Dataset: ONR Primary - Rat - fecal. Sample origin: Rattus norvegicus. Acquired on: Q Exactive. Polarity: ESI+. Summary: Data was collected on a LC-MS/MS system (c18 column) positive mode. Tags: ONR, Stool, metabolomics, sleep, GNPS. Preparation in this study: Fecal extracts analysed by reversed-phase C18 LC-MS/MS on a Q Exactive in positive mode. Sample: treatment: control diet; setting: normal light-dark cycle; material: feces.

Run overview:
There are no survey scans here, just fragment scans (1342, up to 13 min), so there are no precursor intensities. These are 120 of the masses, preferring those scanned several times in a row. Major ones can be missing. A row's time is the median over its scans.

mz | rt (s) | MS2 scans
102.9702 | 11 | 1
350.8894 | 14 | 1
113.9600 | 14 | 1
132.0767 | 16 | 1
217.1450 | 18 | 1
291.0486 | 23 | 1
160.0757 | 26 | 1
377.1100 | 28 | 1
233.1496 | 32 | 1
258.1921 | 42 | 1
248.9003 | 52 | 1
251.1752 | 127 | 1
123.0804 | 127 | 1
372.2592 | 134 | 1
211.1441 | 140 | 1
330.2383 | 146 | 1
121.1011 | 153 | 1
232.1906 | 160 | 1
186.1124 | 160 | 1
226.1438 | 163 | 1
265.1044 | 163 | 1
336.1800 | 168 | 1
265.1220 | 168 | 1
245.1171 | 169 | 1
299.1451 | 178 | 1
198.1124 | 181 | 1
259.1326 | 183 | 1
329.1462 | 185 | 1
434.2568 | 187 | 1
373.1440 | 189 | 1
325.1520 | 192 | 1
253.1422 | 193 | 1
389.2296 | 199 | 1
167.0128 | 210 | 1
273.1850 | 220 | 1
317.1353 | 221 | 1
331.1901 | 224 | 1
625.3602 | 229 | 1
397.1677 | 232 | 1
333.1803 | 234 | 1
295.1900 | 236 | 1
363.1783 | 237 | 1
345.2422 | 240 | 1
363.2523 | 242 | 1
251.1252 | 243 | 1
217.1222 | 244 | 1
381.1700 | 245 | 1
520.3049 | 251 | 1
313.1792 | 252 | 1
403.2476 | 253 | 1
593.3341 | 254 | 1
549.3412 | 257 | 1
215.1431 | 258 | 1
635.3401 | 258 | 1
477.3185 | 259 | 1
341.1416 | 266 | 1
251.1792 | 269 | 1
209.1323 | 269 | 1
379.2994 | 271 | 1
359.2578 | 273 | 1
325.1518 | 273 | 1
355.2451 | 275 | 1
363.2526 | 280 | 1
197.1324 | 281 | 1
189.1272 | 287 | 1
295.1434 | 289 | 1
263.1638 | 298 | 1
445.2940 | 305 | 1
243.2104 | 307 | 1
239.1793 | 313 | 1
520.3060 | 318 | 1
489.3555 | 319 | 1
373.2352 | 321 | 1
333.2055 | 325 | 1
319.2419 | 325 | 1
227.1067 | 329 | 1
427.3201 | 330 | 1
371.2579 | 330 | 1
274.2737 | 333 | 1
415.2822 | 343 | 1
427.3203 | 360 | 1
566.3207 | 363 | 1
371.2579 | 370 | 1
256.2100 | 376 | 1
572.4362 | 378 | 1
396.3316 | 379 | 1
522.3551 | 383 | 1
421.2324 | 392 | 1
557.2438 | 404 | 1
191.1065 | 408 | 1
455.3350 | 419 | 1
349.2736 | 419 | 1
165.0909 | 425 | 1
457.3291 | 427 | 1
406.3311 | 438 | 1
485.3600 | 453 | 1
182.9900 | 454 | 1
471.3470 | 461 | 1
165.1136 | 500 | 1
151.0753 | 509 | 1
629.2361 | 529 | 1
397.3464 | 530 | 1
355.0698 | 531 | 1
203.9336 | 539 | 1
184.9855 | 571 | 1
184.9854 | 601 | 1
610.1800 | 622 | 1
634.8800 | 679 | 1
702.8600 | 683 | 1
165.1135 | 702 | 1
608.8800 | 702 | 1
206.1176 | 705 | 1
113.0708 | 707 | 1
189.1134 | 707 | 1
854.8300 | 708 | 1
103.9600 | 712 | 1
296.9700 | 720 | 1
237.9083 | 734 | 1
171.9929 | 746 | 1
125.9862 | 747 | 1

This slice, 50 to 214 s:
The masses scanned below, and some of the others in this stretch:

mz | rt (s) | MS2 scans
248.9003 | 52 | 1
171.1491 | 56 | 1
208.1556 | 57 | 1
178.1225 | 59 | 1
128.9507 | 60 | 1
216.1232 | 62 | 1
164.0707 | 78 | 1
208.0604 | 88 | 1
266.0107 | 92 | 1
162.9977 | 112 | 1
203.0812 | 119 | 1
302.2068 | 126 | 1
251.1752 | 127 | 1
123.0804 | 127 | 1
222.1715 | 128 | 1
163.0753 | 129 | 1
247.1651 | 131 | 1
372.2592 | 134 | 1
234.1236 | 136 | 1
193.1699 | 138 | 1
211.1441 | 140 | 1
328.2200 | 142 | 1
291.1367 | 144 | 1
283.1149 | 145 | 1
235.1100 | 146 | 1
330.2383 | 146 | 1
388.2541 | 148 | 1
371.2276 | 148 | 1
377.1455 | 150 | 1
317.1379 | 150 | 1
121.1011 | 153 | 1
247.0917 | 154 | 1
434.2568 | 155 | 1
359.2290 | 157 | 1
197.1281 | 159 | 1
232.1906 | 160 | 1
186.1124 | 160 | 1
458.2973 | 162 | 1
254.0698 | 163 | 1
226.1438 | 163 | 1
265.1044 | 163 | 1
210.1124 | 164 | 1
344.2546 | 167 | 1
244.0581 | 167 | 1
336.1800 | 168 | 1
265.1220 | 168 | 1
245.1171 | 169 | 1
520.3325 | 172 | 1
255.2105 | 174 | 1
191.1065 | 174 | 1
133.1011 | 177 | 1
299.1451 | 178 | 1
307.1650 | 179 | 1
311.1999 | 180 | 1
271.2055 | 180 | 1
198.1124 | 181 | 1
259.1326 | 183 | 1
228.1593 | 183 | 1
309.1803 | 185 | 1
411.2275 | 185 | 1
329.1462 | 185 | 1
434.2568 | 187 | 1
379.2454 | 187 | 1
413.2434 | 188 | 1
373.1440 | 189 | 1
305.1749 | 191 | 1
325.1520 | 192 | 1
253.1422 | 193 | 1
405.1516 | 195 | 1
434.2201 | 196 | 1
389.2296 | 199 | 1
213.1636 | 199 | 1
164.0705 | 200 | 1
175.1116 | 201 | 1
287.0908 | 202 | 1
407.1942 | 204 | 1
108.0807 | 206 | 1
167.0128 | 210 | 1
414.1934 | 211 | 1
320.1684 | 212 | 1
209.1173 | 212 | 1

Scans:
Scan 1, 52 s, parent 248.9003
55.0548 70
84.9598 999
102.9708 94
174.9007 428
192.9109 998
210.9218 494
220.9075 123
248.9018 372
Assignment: Reads as inorganic or metal-containing ion. Estimated probability 0.80.

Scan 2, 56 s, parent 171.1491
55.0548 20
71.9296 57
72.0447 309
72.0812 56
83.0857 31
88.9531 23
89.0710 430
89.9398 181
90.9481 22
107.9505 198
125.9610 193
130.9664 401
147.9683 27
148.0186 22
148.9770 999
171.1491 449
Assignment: Tentative composition C9H19N2O+. Much of the strong signal is not assigned to this ion.

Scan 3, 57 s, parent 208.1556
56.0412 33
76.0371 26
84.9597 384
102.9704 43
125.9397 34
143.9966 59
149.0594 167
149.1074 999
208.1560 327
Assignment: Tentative composition C10H18N5+. Estimated probability 0.63.
Fragment ions: 208.1560: C10H18N5+ precursor | 149.1074: C9H13N2+

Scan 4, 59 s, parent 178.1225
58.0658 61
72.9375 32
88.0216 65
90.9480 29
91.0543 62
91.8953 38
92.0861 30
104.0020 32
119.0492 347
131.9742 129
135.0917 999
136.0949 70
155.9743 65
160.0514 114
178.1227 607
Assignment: Tentative composition C11H16NO+. Much of the strong signal is not assigned to this ion.

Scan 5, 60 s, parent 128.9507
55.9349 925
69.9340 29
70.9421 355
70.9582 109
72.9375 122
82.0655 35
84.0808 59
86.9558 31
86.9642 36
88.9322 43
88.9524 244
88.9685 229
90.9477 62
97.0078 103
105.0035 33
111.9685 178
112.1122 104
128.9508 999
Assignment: Reads as inorganic or metal-containing ion. Estimated probability 0.80.

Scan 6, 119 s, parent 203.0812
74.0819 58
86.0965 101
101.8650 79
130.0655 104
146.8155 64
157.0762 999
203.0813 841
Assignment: Ion formula C11H11N2O2+; adduct and structure open. Estimated probability 1.00.
Fragment ions: 203.0813: C11H11N2O2+ precursor | 157.0762: C10H9N2+ | 130.0655: C9H8N+
Structure candidates for C11H10N2O2 [M+H]+, most likely first: 11% Imino-tryptophan, N=C(Cc1c[nH]c2ccccc12)C(=O)O | 89% something else

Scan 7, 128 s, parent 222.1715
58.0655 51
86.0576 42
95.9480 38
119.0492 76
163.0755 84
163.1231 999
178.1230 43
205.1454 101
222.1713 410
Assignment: Likely formula C11H19N5 ([M+H]+, ion C11H20N5+). Estimated probability 0.76.
Fragment ions: 222.1713: C11H20N5+ precursor | 205.1454: C11H17N4+ | 163.1231: C10H15N2+ | 58.0655: C3H8N+

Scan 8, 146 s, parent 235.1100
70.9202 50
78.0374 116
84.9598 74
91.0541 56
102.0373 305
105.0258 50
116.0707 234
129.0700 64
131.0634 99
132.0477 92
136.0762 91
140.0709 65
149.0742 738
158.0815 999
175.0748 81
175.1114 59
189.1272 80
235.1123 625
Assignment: Likely formula C9H18N2O3S ([M+H]+, ion C9H19N2O3S+). Estimated probability 0.95. Class: Carboxylic acids and derivatives.
Fragment ions: 235.1123: C9H19N2O3S+ precursor | 158.0815: C7H12NO3+ | 149.0742: C5H13N2OS+ | 140.0709: C7H10NO2+ | 136.0762: C8H10NO+ | 132.0477: C5H10NOS+ | 131.0634: C5H11N2S+ | 116.0707: C5H10NO2+ | 102.0373: C4H8NS+ | 91.0541: C7H7+ | 78.0374: C2H8NS+

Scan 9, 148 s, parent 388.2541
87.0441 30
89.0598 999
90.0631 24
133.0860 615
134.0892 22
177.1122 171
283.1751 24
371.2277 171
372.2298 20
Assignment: Octaethylene glycol, OCCOCCOCCOCCOCCOCCOCCOCCO; C16H34O9, [M+NH4]+. No standard was run. Estimated probability 0.90. Class: Organooxygen compounds.
Fragment ions: 371.2277: C16H35O9+ | 177.1122: C8H17O4+ (piece *CCOCCOCCOCCO) | 133.0860: C6H13O3+ (piece *CCOCCOCCO) | 89.0598: C4H9O2+ (piece *CCOCCO)
Structure candidates for C16H34O9 [M+NH4]+, most likely first: 90% Octaethylene glycol, OCCOCCOCCOCCOCCOCCOCCOCCO | 10% something else

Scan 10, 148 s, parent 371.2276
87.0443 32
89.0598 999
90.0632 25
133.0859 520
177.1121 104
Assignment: Elutes with scan 9, and the two masses fit one molecule, C16H34O9, as [M+NH4]+ there and [M+H]+ here. So this ion is probably C16H35O9+.
Fragment ions: 177.1121: C8H17O4+ | 133.0859: C6H13O3+ | 89.0598: C4H9O2+

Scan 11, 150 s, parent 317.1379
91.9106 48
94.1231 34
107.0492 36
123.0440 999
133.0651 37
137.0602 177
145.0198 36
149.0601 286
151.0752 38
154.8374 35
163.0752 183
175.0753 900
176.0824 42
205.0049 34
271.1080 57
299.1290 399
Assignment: Ion formula C18H21O5+; adduct and structure open. Estimated probability 1.00.
Fragment ions: 299.1290: C18H19O4+ | 175.0753: C11H11O2+ | 163.0752: C10H11O2+ | 149.0601: C9H9O2+ | 137.0602: C8H9O2+ | 123.0440: C7H7O2+

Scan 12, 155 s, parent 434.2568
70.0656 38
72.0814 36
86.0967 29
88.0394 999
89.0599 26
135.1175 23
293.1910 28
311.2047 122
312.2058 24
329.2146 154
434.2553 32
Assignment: Candidate ion formulas, none certain: C21H40NO6S+, score 0.57. The first would be C21H39NO6S as [M+H]+. Assuming C21H40NO6S+: assigned ions: 329.2146 C18H33O3S+, 311.2047 C18H31O2S+, 88.0394 C3H6NO2+. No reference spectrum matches.

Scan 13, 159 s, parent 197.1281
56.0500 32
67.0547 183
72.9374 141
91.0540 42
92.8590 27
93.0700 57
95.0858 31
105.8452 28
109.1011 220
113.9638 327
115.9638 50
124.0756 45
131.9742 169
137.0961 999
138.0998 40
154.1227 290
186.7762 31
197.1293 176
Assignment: Ion formula C10H17N2O2+; adduct and structure open. Estimated probability 0.97.
Fragment ions: 197.1293: C10H17N2O2+ precursor | 154.1227: C9H16NO+ | 137.0961: C9H13O+ | 124.0756: C7H10NO+ | 109.1011: C8H13+ | 93.0700: C7H9+ | 91.0540: C7H7+ | 67.0547: C5H7+

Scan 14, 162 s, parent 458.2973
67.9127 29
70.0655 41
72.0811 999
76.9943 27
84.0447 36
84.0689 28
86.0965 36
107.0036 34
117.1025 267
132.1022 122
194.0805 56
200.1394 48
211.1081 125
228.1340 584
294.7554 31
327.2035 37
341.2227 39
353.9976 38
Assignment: Likely formula C21H39N5O6 ([M+H]+, ion C21H40N5O6+). Estimated probability 0.98.
Fragment ions: 228.1340: C10H18N3O3+ | 211.1081: C10H15N2O3+ | 200.1394: C9H18N3O2+ | 194.0805: C10H12NO3+ | 132.1022: C6H14NO2+ | 117.1025: C5H13N2O+ | 72.0811: C4H10N+ | 70.0655: C4H8N+
Structure candidates for C21H39N5O6 [M+H]+, most likely first: 7% CC(C)CC(NC(=O)C(NC(=O)C(CCC(N)=O)NC(=O)C(N)C(C)C)C(C)C)C(=O)O (in silico) | 3% CCC(C)C(NC(=O)C(NC(=O)C(CCC(N)=O)NC(=O)C(N)C(C)C)C(C)C)C(=O)O (in silico) | 90% something else

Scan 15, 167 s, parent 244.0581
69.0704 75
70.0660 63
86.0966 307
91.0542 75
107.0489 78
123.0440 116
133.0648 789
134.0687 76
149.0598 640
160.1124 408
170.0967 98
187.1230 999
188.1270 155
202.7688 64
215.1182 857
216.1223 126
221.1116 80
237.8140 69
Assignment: Tentative composition C11H11NNaO4+. Another ion of the same compound would help confirm this. Much of the strong signal is not assigned to this ion.

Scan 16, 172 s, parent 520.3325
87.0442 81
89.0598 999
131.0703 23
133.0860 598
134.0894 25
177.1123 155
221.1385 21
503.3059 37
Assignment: C22H46O12, seen as [M+NH4]+. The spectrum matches undecaethylene glycol, OCCOCCOCCOCCOCCOCCOCCOCCOCCOCCOCCO (MSI level 2). A positional isomer or stereoisomer could give the same spectrum. Class: Organic oxygen compounds / Organooxygen compounds.
Fragment ions: 503.3059: C22H47O12+ | 221.1385: C10H21O5+ (piece *CCOCCOCCOCCOCCO) | 177.1123: C8H17O4+ (piece *CCOCCOCCOCCO) | 133.0860: C6H13O3+ (piece *CCOCCOCCO) | 131.0703: C6H11O3+ | 89.0598: C4H9O2+ (piece *CCOCCO) | 87.0442: C4H7O2+

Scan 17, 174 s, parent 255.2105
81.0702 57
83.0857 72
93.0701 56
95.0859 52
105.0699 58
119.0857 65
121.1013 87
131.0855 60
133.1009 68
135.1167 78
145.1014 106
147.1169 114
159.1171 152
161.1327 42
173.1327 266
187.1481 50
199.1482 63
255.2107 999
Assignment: Ion formula C19H27+; adduct and structure open. Estimated probability 1.00. Class: Steroids and steroid derivatives.
Fragment ions: 255.2107: C19H27+ precursor | 199.1482: C15H19+ | 187.1481: C14H19+ | 173.1327: C13H17+ | 161.1327: C12H17+ | 159.1171: C12H15+ | 147.1169: C11H15+ | 145.1014: C11H13+ | 135.1167: C10H15+ | 133.1009: C10H13+ | 131.0855: C10H11+ | 121.1013: C9H13+ | 119.0857: C9H11+ | 105.0699: C8H9+ | 95.0859: C7H11+ | 93.0701: C7H9+ | 83.0857: C6H11+ | 81.0702: C6H9+

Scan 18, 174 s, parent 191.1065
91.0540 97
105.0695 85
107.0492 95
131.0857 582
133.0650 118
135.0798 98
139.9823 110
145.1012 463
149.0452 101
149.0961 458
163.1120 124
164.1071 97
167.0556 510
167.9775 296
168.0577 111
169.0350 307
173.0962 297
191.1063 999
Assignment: Ion formula C12H15O2+; adduct and structure open. Estimated probability 0.99.
Fragment ions: 191.1063: C12H15O2+ precursor | 173.0962: C12H13O+ | 163.1120: C11H15O+ | 149.0961: C10H13O+ | 145.1012: C11H13+ | 135.0798: C9H11O+ | 133.0650: C9H9O+ | 131.0857: C10H11+ | 107.0492: C7H7O+ | 105.0695: C8H9+ | 91.0540: C7H7+

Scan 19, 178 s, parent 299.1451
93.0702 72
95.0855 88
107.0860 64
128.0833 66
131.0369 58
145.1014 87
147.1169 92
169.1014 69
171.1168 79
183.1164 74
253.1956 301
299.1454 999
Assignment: Small ions: 171.1168 C13H15+, 169.1014 C13H13+, 147.1169 C11H15+, 145.1014 C11H13+, 107.0860 C8H11+, 95.0855 C7H11+, 93.0702 C7H9+. Formula: undetermined. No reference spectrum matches.

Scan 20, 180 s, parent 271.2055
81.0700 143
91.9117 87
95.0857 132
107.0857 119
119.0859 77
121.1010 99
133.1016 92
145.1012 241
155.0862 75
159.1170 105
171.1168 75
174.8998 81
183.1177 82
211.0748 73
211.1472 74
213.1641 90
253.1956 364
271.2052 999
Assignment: Tentatively androstanedione, CC12CCC3C(CCC4CC(=O)CCC43C)C1CCC2=O (C19H28O2, [M+H-H2O]+). Estimated probability 0.60. Class: Steroids and steroid derivatives.
Fragment ions: 271.2052: C19H27O+ precursor | 253.1956: C19H25+ | 213.1641: C16H21+ | 183.1177: C14H15+ | 171.1168: C13H15+ | 159.1170: C12H15+ | 155.0862: C12H11+ | 145.1012: C11H13+ | 133.1016: C10H13+ | 121.1010: C9H13+ | 119.0859: C9H11+ | 107.0857: C8H11+ | 95.0857: C7H11+ | 81.0700: C6H9+
Structure candidates, most likely first: 60% androstanedione, CC12CCC3C(CCC4CC(=O)CCC43C)C1CCC2=O as [M+H-H2O]+ | 8% CC1=CC2=CCC3C(CCC4(C)C(=O)CCC34)C2CC1 as [M+H]+ | 4% CC12CCCC=C1CCC1C2=CCC2(C)C(=O)CCC12 as [M+H]+ | 28% something else

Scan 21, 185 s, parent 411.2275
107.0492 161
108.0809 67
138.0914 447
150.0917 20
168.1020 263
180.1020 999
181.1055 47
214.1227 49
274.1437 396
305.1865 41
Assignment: Likely formula C24H30N2O4 ([M+H]+, ion C24H31N2O4+). Estimated probability 0.89.
Fragment ions: 305.1865: C17H25N2O3+ | 274.1437: C16H20NO3+ | 214.1227: C14H16NO+ | 180.1020: C10H14NO2+ | 168.1020: C9H14NO2+ | 138.0914: C8H12NO+ | 108.0809: C7H10N+ | 107.0492: C7H7O+

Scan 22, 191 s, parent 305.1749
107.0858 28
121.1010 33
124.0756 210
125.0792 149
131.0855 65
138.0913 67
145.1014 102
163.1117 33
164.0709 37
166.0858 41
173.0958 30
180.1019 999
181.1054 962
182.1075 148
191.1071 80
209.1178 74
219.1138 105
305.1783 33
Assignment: Tentative composition C18H25O4+. This scan alone may not settle the call. Much of the strong signal is not assigned to this ion.

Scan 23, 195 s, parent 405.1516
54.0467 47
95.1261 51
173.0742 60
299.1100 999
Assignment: Tentative composition C19H26NaO8+. Estimated probability 0.90. Class: Carboxylic acids and derivatives.
Fragment ions: 299.1100: C12H20NaO7+

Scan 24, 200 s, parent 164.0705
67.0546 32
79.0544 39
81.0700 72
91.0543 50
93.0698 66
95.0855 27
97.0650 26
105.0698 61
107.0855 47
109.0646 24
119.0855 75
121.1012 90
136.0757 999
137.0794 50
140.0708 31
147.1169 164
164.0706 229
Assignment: Ion formula C9H10NO2+; adduct and structure open. Estimated probability 0.98.
Fragment ions: 164.0706: C9H10NO2+ precursor | 136.0757: C8H10NO+ | 105.0698: C8H9+ | 93.0698: C7H9+ | 91.0543: C7H7+ | 81.0700: C6H9+
Structure candidates for C9H11NO3 [M+H-H2O]+, most likely first: 15% Tyrosine, NC(Cc1ccc(O)cc1)C(=O)O | 5% 2-(2-imino-6-oxocyclohexylidene)propanoic acid, CC(C(=O)O)=C1C(=N)CCCC1=O | 4% CC(=O)c1c(CO)cnc(C)c1O | 3% 3-Hydroxyphenylalanine, NC(Cc1cccc(O)c1)C(=O)O | 73% something else

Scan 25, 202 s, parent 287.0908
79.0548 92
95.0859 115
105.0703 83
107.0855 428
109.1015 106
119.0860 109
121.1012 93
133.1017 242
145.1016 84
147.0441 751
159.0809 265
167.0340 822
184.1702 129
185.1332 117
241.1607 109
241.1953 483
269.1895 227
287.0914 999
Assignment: Tentatively Sakuranetin, COc1cc(O)c2c(c1)OC(c1ccc(O)cc1)CC2=O or a related isomer (C16H14O5, [M+H]+). Estimated probability 0.58.
Fragment ions: 287.0914: C16H15O5+ precursor | 167.0340: C8H7O4+ | 159.0809: C11H11O+ | 147.0441: C9H7O2+ | 119.0860: C9H11+ | 107.0855: C8H11+ | 105.0703: C8H9+ | 79.0548: C6H7+
Structure candidates for C16H14O5 [M+H]+, most likely first: 11% Helichrysetin, COc1cc(O)cc(O)c1C(=O)C=Cc1ccc(O)cc1 | 11% Sakuranetin, COc1cc(O)c2c(c1)OC(c1ccc(O)cc1)CC2=O | 3% COc1cc(O)cc2c1C(=O)CC(c1ccc(O)cc1)O2 | 75% something else

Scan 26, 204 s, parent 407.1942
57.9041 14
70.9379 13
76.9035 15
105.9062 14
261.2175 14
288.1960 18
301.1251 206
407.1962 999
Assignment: Ion formula C22H28N2NaO4+; adduct and structure open. Another ion of the same compound would help confirm this.

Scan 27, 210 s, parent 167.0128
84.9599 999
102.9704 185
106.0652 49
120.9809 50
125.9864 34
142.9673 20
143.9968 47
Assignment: Reads as inorganic or metal-containing ion. Estimated probability 0.80.

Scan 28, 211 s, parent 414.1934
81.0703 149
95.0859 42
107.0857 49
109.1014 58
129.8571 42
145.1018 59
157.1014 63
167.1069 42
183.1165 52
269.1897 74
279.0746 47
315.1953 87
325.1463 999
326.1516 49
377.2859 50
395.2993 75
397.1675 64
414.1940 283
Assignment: Tentative composition C20H32NO6S+. This scan alone may not settle the call. Estimated probability 0.61.
Fragment ions: 414.1940: C20H32NO6S+ precursor | 397.1675: C20H29O6S+ | 325.1463: C17H25O4S+ | 315.1953: C20H27O3+ | 269.1897: C19H25O+ | 183.1165: C14H15+ | 167.1069: C10H15O2+ | 157.1014: C12H13+ | 145.1018: C11H13+ | 109.1014: C8H13+ | 107.0857: C8H11+ | 95.0859: C7H11+ | 81.0703: C6H9+

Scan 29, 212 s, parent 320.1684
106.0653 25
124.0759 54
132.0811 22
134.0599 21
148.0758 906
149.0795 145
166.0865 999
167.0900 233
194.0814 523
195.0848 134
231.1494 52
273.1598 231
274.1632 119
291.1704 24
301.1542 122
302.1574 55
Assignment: Likely formula C17H22N2O4 ([M+H]+, ion C17H23N2O4+). What was isolated is the M+1 isotope of that ion. Estimated probability 0.74.

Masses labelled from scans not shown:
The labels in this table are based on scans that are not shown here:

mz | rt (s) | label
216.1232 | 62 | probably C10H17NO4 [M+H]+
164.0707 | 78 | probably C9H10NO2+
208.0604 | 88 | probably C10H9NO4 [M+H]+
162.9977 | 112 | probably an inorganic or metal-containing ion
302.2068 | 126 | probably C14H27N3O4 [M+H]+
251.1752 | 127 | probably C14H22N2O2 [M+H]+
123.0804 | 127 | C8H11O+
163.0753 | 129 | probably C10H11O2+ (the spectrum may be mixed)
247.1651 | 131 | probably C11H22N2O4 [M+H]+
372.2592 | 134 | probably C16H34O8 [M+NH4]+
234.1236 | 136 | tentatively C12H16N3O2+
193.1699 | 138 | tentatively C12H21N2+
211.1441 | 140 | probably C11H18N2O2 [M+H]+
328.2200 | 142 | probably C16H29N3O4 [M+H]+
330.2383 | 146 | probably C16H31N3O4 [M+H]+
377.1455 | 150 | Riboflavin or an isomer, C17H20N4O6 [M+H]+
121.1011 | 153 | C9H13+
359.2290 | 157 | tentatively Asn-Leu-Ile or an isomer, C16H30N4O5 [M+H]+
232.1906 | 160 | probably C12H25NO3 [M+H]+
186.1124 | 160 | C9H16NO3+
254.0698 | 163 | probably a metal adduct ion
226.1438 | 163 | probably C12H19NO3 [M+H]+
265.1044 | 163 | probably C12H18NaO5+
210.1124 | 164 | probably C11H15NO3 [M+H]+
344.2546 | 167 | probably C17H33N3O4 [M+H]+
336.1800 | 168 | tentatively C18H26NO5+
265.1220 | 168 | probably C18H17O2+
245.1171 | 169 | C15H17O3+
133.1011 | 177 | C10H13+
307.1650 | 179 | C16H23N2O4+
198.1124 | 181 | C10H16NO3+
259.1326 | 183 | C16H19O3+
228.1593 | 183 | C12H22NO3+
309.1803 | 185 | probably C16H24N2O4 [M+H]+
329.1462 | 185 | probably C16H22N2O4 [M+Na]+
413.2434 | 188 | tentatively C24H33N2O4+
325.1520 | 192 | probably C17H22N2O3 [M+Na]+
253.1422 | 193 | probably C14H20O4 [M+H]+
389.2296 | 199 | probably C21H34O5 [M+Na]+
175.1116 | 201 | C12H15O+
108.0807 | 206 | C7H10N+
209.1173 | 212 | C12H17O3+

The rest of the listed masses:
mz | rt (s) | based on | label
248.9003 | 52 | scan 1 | probably an inorganic or metal-containing ion
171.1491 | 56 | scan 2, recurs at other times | tentatively C9H19N2O+ (the spectrum may be mixed) (perhaps background, or a peak's tail)
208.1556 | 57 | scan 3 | tentatively C10H18N5+
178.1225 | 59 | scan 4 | tentatively C11H16NO+ (the spectrum may be mixed)
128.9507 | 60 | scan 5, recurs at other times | probably an inorganic or metal-containing ion (perhaps background, or a peak's tail)
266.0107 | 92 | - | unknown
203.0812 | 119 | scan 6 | C11H11N2O2+
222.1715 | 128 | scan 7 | probably C11H19N5 [M+H]+
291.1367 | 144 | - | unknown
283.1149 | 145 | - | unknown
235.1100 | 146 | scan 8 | probably C9H18N2O3S [M+H]+
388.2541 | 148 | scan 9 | Octaethylene glycol, C16H34O9 [M+NH4]+, usually a lab contaminant
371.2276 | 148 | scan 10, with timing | probably [M+H]+ of the molecule that gives 388.2541 (Octaethylene glycol), usually a lab contaminant
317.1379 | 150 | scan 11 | C18H21O5+
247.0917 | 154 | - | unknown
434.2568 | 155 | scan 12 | unknown
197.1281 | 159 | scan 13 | C10H17N2O2+
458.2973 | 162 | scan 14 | probably C21H39N5O6 [M+H]+
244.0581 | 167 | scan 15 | tentatively C11H11NNaO4+ (the spectrum may be mixed)
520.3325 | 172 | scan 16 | putatively undecaethylene glycol, C22H46O12 [M+NH4]+, usually a lab contaminant
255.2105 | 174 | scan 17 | C19H27+
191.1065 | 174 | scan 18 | C12H15O2+
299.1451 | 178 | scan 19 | unknown
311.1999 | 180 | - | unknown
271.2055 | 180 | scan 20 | tentatively androstanedione, C19H28O2 [M+H-H2O]+
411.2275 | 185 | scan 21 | probably C24H30N2O4 [M+H]+
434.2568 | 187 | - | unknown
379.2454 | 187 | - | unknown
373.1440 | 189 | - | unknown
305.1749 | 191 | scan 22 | tentatively C18H25O4+ (the spectrum may be mixed)
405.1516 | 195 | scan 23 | tentatively C19H26NaO8+
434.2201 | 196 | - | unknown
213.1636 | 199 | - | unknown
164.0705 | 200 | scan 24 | C9H10NO2+
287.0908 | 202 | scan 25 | tentatively Sakuranetin or an isomer, C16H14O5 [M+H]+
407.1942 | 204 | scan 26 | probably C22H28N2NaO4+
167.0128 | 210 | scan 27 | probably an inorganic or metal-containing ion
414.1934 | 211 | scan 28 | tentatively C20H32NO6S+
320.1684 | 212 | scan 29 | perhaps an isotope peak of C17H23N2O4+

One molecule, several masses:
- At 148 s, 2 masses probably come from one molecule, Octaethylene glycol (C16H34O9), usually a lab contaminant: 388.2541 [M+NH4]+ and 371.2276 [M+H]+.